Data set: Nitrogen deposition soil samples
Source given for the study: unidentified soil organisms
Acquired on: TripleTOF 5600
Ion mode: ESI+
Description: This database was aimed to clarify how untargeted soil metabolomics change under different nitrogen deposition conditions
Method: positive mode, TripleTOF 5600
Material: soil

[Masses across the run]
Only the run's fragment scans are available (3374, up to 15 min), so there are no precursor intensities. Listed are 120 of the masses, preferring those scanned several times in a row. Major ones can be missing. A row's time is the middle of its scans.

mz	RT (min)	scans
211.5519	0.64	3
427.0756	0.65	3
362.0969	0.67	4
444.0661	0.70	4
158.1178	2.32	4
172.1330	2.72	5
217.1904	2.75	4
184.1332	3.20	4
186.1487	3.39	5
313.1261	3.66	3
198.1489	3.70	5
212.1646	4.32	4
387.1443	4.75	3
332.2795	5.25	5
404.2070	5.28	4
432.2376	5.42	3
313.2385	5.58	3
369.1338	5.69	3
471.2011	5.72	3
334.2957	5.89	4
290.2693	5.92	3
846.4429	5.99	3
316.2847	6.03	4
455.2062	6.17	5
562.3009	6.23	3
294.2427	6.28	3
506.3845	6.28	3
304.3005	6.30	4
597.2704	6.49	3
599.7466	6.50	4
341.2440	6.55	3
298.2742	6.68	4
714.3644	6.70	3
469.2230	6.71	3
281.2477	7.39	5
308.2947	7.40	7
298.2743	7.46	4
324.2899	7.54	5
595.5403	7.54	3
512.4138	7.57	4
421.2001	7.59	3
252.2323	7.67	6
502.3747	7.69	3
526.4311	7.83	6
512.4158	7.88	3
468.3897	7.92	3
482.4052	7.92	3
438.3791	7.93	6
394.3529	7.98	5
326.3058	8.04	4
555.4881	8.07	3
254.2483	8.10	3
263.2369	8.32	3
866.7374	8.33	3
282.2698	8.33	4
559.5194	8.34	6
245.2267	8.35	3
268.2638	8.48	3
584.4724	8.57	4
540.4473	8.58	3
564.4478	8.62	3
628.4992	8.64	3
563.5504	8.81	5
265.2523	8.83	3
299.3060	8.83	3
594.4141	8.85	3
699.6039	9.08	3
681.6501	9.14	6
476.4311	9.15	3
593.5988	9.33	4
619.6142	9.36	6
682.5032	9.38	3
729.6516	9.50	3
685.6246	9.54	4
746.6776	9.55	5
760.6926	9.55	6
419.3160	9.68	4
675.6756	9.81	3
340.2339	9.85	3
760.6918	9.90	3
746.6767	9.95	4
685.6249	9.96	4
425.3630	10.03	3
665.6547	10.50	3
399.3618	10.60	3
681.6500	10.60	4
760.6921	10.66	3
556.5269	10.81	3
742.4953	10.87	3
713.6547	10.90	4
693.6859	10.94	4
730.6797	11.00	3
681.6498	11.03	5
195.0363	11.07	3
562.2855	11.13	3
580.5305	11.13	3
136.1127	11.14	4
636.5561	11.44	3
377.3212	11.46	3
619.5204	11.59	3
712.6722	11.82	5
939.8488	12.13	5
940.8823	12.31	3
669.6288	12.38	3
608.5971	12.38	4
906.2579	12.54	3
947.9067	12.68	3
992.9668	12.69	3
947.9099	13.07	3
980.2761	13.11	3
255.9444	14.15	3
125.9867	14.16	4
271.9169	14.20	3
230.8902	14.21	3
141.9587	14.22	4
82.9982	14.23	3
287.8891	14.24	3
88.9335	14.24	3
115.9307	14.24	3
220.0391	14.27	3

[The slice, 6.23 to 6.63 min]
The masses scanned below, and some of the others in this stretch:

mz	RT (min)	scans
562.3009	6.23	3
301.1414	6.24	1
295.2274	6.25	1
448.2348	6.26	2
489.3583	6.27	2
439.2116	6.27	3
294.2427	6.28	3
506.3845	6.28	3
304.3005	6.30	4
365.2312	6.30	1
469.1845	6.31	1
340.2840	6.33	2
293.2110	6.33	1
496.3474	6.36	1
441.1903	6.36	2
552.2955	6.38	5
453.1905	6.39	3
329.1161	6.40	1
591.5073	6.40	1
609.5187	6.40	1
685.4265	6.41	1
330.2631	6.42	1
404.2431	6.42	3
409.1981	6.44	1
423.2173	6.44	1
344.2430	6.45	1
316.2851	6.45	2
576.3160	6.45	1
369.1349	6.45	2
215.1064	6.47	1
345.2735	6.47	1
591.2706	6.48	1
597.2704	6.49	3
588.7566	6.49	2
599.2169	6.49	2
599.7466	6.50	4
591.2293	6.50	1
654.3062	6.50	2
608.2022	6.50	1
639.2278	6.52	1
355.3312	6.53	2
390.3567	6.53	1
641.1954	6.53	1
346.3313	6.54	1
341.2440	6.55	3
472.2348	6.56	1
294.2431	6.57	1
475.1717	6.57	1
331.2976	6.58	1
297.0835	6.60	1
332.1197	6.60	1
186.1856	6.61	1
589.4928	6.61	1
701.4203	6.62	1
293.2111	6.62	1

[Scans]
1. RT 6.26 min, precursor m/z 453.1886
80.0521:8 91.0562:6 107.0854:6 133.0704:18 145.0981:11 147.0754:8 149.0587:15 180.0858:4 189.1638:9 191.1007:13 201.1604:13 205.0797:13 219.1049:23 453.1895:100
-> Tentative composition C26H29O7+. Another ion of the same compound would help confirm this.

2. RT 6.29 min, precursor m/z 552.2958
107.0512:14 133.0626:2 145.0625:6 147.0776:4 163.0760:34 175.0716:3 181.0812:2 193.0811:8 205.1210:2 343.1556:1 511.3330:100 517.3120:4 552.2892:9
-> Tentative composition C32H42NO7+. This scan alone may not settle the call. Much of the strong signal is not assigned to this ion.

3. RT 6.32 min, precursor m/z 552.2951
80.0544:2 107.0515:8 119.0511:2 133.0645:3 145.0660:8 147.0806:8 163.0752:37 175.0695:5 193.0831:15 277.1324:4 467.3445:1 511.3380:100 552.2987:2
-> Tentative composition C32H42NO7+. This scan alone may not settle the call. Much of the strong signal is not assigned to this ion.

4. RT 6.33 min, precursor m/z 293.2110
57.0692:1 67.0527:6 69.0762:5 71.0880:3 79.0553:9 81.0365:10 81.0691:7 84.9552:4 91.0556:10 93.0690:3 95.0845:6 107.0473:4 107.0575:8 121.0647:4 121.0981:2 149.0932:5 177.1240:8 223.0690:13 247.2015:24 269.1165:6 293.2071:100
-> By mass alone: 79.0553 C6H7+, 57.0692 C4H9+.

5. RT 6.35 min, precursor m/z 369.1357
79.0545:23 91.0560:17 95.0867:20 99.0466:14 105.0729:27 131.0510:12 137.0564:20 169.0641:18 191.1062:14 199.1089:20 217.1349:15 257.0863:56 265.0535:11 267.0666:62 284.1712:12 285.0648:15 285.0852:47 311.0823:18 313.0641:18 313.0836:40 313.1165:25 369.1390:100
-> By mass alone: 95.0867 C7H11+, 79.0545 C6H7+.

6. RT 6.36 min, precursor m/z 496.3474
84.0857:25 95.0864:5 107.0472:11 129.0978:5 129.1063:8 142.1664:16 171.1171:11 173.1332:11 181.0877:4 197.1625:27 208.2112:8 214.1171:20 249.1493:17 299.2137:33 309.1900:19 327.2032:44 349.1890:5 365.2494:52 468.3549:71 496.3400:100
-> Mass differences fit CO to 468.3549. By mass alone: 173.1332 C13H17+, 95.0864 C7H11+.

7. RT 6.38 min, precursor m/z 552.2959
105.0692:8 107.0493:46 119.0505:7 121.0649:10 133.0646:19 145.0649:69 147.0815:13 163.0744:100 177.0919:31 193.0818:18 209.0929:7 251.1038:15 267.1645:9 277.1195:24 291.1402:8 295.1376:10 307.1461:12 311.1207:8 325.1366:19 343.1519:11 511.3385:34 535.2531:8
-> Ion C32H42NO7+, likely [M+NH4]+ of C32H38O7; structure open.
Assigned peaks: m/z 105.0692 C8H9+ | m/z 107.0493 C7H7O+ | m/z 119.0505 C8H7O+ | m/z 121.0649 C8H9O+ | m/z 133.0646 C9H9O+ | m/z 145.0649 C10H9O+ | m/z 147.0815 C10H11O+ | m/z 163.0744 C10H11O2+ | m/z 177.0919 C11H13O2+ | m/z 291.1402 C20H19O2+ | m/z 343.1519 C20H23O5+

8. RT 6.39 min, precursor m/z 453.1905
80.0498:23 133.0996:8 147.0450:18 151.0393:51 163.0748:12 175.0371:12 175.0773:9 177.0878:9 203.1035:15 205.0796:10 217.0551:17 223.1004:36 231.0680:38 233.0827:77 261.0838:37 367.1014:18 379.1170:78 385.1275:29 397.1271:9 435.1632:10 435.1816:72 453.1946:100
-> Ion C26H29O7+, likely [M+H]+ of C26H28O7; structure open. This scan alone may not settle the call.
Assigned peaks: m/z 147.0450 C9H7O2+ | m/z 151.0393 C8H7O3+ | m/z 163.0748 C10H11O2+ | m/z 233.0827 C13H13O4+ | m/z 379.1170 C22H19O6+ loss of C4H10O | m/z 385.1275 C21H21O7+ loss of C5H8 | m/z 397.1271 C22H21O7+ loss of C4H8 | m/z 435.1816 C26H27O6+ loss of H2O | m/z 453.1946 precursor

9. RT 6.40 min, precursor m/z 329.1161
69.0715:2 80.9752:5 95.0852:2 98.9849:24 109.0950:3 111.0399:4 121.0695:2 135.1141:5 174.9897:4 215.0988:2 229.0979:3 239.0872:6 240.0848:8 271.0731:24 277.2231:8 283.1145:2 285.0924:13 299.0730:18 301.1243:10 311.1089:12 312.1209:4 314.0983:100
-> Tentative composition C22H17O3+. Much of the strong signal is not assigned to this ion.

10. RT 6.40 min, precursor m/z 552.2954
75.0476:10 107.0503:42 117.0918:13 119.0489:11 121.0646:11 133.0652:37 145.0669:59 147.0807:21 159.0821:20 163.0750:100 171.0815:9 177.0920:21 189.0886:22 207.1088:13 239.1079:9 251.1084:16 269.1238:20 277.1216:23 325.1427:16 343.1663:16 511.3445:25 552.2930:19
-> Tentative composition C32H42NO7+. This scan alone may not settle the call.
Assigned peaks: m/z 107.0503 C7H7O+ | m/z 117.0918 C6H13O2+ | m/z 119.0489 C8H7O+ | m/z 121.0646 C8H9O+ | m/z 133.0652 C9H9O+ | m/z 147.0807 C10H11O+ | m/z 159.0821 C11H11O+ | m/z 163.0750 C10H11O2+ | m/z 171.0815 C12H11O+ | m/z 177.0920 C11H13O2+ | m/z 239.1079 C16H15O2+ | m/z 251.1084 C17H15O2+ | m/z 277.1216 C19H17O2+ | m/z 325.1427 C20H21O4+ | m/z 343.1663 C24H23O2+ | m/z 552.2930 precursor

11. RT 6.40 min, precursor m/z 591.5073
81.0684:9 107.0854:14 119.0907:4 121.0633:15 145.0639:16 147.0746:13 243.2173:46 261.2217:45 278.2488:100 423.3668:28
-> Tentative formulas, best first: C36H67N2O4+, score 0.08.

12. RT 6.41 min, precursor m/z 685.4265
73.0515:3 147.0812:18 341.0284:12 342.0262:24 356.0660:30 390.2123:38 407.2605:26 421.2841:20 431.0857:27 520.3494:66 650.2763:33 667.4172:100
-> Mass differences fit H2O to 667.4172. Tentative formulas, best first: C35H61N2O11+, score 0.23.

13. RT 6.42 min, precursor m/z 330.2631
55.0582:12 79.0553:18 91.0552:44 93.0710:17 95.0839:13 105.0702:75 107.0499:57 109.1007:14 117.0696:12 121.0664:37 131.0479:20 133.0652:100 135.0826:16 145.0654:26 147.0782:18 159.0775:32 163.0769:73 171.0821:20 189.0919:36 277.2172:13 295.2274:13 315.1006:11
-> Tentative composition C18H36NO4+.
Assigned peaks: m/z 79.0553 C6H7+ | m/z 91.0552 C7H7+ | m/z 93.0710 C7H9+ | m/z 105.0702 C8H9+ | m/z 107.0499 C7H7O+ | m/z 109.1007 C8H13+ | m/z 117.0696 C9H9+ | m/z 121.0664 C8H9O+ | m/z 131.0479 C9H7O+ | m/z 133.0652 C9H9O+ | m/z 145.0654 C10H9O+ | m/z 163.0769 C10H11O2+ | m/z 277.2172 C18H29O2+ loss of 2 H2O + NH3 | m/z 295.2274 C18H31O3+ loss of H2O + NH3

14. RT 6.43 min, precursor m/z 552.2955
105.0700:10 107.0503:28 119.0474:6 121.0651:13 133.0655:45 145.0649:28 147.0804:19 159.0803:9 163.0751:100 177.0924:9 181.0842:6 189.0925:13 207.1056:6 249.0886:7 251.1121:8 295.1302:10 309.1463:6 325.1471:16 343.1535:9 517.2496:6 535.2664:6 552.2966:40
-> Tentative composition C32H42NO7+. This scan alone may not settle the call.
Assigned peaks: m/z 105.0700 C8H9+ | m/z 107.0503 C7H7O+ | m/z 121.0651 C8H9O+ | m/z 133.0655 C9H9O+ | m/z 145.0649 C10H9O+ | m/z 147.0804 C10H11O+ | m/z 159.0803 C11H11O+ | m/z 163.0751 C10H11O2+ | m/z 177.0924 C11H13O2+ | m/z 189.0925 C12H13O2+ | m/z 251.1121 C10H19O7+ | m/z 295.1302 C19H19O3+ | m/z 309.1463 C20H21O3+ | m/z 343.1535 C20H23O5+ | m/z 535.2664 C32H39O7+ loss of NH3 | m/z 552.2966 precursor

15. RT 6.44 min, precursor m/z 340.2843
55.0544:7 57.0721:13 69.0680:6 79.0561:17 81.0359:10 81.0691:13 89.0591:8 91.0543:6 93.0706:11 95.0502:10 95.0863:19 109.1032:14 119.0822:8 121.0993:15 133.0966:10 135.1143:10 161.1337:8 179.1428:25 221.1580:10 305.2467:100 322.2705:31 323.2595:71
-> Ion C20H38NO3+, likely [M+NH4]+ of C20H34O3; structure open.
Assigned peaks: m/z 55.0544 C4H7+ | m/z 81.0691 C6H9+ | m/z 91.0543 C7H7+ | m/z 93.0706 C7H9+ | m/z 95.0502 C6H7O+ | m/z 95.0863 C7H11+ | m/z 161.1337 C12H17+ | m/z 179.1428 C12H19O+ | m/z 305.2467 C20H33O2+ loss of H2O + NH3 | m/z 323.2595 C20H35O3+ loss of NH3
Structure candidates for C20H34O3 [M+NH4]+, most likely first: CCCCCCc1ccc(CCCCCCCCCC(=O)O)o1 (in silico), p=5% | 9-(5-hexyl-3-methylfuran-2-yl)nonanoic acid, CCCCCCc1cc(C)c(CCCCCCCCC(=O)O)o1, p=3% | 9-(5-heptylfuran-2-yl)nonanoic acid, CCCCCCCc1ccc(CCCCCCCCC(=O)O)o1, p=3% | not listed, p=89%

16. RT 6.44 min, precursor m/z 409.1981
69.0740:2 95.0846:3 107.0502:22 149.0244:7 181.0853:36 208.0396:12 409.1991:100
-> Ion formula C23H30NaO5+; adduct and structure open. Another ion of the same compound would help confirm this.
Assigned peaks: m/z 107.0502 C7H7O+ | m/z 149.0244 C8H5O3+ | m/z 409.1991 precursor

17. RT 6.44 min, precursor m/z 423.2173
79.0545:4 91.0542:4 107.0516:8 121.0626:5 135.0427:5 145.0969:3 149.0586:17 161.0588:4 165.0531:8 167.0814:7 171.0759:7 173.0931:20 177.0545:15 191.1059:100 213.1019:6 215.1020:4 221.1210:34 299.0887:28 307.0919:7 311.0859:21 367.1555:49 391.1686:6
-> [M+H]+ of C26H30O5; a weak lead is 1-Methoxyficifolinol, COc1c(CC=C(C)C)c(O)cc2c1C1Oc3cc(O)c(CC=C(C)C)cc3C1CO2 or something close to it. Class: Isoflavonoids.
Assigned peaks: m/z 91.0542 C7H7+ | m/z 135.0427 C8H7O2+ | m/z 149.0586 C9H9O2+ | m/z 165.0531 C9H9O3+ | m/z 177.0545 C10H9O3+ | m/z 191.1059 C12H15O2+ | m/z 299.0887 C17H15O5+ | m/z 367.1555 C22H23O5+ loss of C4H8
Structure candidates for C26H30O5 [M+H]+, most likely first: 1-Methoxyficifolinol, COc1c(CC=C(C)C)c(O)cc2c1C1Oc3cc(O)c(CC=C(C)C)cc3C1CO2, p=9% | COc1c2c(cc(O)c1CC=C(C)C)OCC(c1ccc(O)c(CC=C(C)C)c1O)=C2, p=5% | not listed, p=86%

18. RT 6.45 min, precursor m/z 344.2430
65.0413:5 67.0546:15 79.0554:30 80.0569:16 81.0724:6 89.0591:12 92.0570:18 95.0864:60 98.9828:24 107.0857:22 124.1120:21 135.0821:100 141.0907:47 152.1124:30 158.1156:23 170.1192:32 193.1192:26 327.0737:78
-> Tentative composition C18H34NO5+. Much of the strong signal is not assigned to this ion.

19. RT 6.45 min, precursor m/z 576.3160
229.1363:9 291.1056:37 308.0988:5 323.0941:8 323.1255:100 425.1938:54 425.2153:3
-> Tentative composition C31H46NO9+. Much of the strong signal is not assigned to this ion.

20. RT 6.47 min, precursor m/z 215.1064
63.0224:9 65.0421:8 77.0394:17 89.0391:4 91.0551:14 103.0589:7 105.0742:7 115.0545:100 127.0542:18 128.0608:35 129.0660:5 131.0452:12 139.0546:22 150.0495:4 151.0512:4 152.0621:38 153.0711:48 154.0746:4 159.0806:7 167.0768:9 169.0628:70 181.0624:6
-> Ion C14H15O2+, likely [M+H]+ of C14H14O2; structure open.
Assigned peaks: m/z 63.0224 C5H3+ | m/z 77.0394 C6H5+ | m/z 89.0391 C7H5+ | m/z 91.0551 C7H7+ | m/z 115.0545 C9H7+ | m/z 127.0542 C10H7+ loss of C4H8O2 | m/z 139.0546 C11H7+ loss of C3H8O2 | m/z 153.0711 C12H9+ loss of C2H6O2 | m/z 159.0806 C11H11O+ loss of C3H4O

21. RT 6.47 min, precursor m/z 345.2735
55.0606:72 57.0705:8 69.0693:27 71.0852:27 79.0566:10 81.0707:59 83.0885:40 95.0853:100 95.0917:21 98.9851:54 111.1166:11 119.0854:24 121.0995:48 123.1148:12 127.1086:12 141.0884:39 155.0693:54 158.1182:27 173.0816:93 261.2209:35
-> By mass alone: 111.1166 C8H15+, 81.0707 C6H9+, 71.0852 C5H11+, 69.0693 C5H9+, 57.0705 C4H9+.

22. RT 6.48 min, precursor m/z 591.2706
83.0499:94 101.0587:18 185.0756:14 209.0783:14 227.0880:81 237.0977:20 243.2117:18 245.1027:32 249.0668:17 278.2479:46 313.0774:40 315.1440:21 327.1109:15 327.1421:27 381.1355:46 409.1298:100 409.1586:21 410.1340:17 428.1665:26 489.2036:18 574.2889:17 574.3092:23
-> No confident match or formula.

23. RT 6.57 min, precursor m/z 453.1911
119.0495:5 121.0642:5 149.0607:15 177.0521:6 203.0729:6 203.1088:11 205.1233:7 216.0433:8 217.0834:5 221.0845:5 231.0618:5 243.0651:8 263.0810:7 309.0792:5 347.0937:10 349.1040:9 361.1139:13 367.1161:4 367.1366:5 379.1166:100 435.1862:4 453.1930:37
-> Ion C26H29O7+, likely [M+H]+ of C26H28O7; structure open.
Assigned peaks: m/z 119.0495 C8H7O+ | m/z 121.0642 C8H9O+ | m/z 149.0607 C9H9O2+ | m/z 203.1088 C13H15O2+ | m/z 205.1233 C13H17O2+ | m/z 243.0651 C14H11O4+ | m/z 349.1040 C21H17O5+ | m/z 367.1161 C21H19O6+ loss of C5H10O | m/z 367.1366 C25H19O3+ | m/z 379.1166 C22H19O6+ loss of C4H10O | m/z 453.1930 precursor

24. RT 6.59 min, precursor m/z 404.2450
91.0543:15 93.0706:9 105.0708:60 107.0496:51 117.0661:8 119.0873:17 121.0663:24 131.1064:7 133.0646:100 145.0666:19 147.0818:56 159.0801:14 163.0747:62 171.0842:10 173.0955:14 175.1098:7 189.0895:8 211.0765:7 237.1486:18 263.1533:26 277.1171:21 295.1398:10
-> Ion C23H34NO5+, likely [M+H]+ of C23H33NO5; structure open.
Assigned peaks: m/z 91.0543 C7H7+ | m/z 93.0706 C7H9+ | m/z 105.0708 C8H9+ | m/z 107.0496 C7H7O+ | m/z 121.0663 C8H9O+ | m/z 131.1064 C7H15O2+ | m/z 133.0646 C9H9O+ | m/z 147.0818 C10H11O+ | m/z 159.0801 C11H11O+ | m/z 163.0747 C10H11O2+ | m/z 173.0955 C12H13O+ | m/z 189.0895 C12H13O2+ | m/z 211.0765 C14H11O2+ | m/z 237.1486 C14H21O3+

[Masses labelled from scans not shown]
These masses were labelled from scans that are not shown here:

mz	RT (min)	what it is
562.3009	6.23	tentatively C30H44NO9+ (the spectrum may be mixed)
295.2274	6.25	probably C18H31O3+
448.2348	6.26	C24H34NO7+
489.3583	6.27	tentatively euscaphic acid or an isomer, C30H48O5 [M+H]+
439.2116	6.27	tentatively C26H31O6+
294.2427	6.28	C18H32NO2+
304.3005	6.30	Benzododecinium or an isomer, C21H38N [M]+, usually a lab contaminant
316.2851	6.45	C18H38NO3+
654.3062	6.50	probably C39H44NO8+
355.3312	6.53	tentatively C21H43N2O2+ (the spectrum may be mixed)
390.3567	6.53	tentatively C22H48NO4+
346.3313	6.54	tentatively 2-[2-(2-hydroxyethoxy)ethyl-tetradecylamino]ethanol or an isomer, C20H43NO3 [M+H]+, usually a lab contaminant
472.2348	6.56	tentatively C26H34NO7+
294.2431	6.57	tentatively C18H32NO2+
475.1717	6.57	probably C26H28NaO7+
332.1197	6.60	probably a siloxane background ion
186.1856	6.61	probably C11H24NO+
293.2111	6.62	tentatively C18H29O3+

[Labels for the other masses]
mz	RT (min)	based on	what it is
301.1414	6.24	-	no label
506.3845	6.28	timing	probably [M+NH4]+ of the molecule that gives 489.3583 (tentatively euscaphic acid or an isomer)
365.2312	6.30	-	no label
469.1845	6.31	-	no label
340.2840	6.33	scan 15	probably C20H34O3 [M+NH4]+
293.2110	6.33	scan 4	no label
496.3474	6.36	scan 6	no label
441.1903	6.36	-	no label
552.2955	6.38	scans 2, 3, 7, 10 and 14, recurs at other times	probably C32H38O7 [M+NH4]+ (perhaps background, or a peak's tail)
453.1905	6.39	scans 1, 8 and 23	probably C26H28O7 [M+H]+
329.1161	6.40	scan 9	tentatively C22H17O3+ (the spectrum may be mixed)
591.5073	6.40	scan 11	no label
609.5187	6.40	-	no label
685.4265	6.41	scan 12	no label
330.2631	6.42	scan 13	tentatively C18H36NO4+
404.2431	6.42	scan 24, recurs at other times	probably C23H33NO5 [M+H]+ (perhaps background, or a peak's tail)
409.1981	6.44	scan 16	probably C23H30NaO5+
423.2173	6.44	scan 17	tentatively 1-Methoxyficifolinol or an isomer, C26H30O5 [M+H]+
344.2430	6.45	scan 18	tentatively C18H34NO5+ (the spectrum may be mixed)
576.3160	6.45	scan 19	tentatively C31H46NO9+ (the spectrum may be mixed)
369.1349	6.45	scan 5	no label
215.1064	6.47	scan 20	probably C14H14O2 [M+H]+
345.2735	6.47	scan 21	no label
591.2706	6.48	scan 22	no label
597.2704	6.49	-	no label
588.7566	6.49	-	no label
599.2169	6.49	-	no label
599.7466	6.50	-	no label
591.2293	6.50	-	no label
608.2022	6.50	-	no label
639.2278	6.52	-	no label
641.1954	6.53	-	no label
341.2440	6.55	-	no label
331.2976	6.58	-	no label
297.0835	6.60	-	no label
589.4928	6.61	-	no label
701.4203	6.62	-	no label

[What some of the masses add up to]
- At 6.27 min, 2 masses probably come from one molecule, tentatively euscaphic acid or an isomer (C30H48O5): 489.3583 [M+H]+ and 506.3845 [M+NH4]+.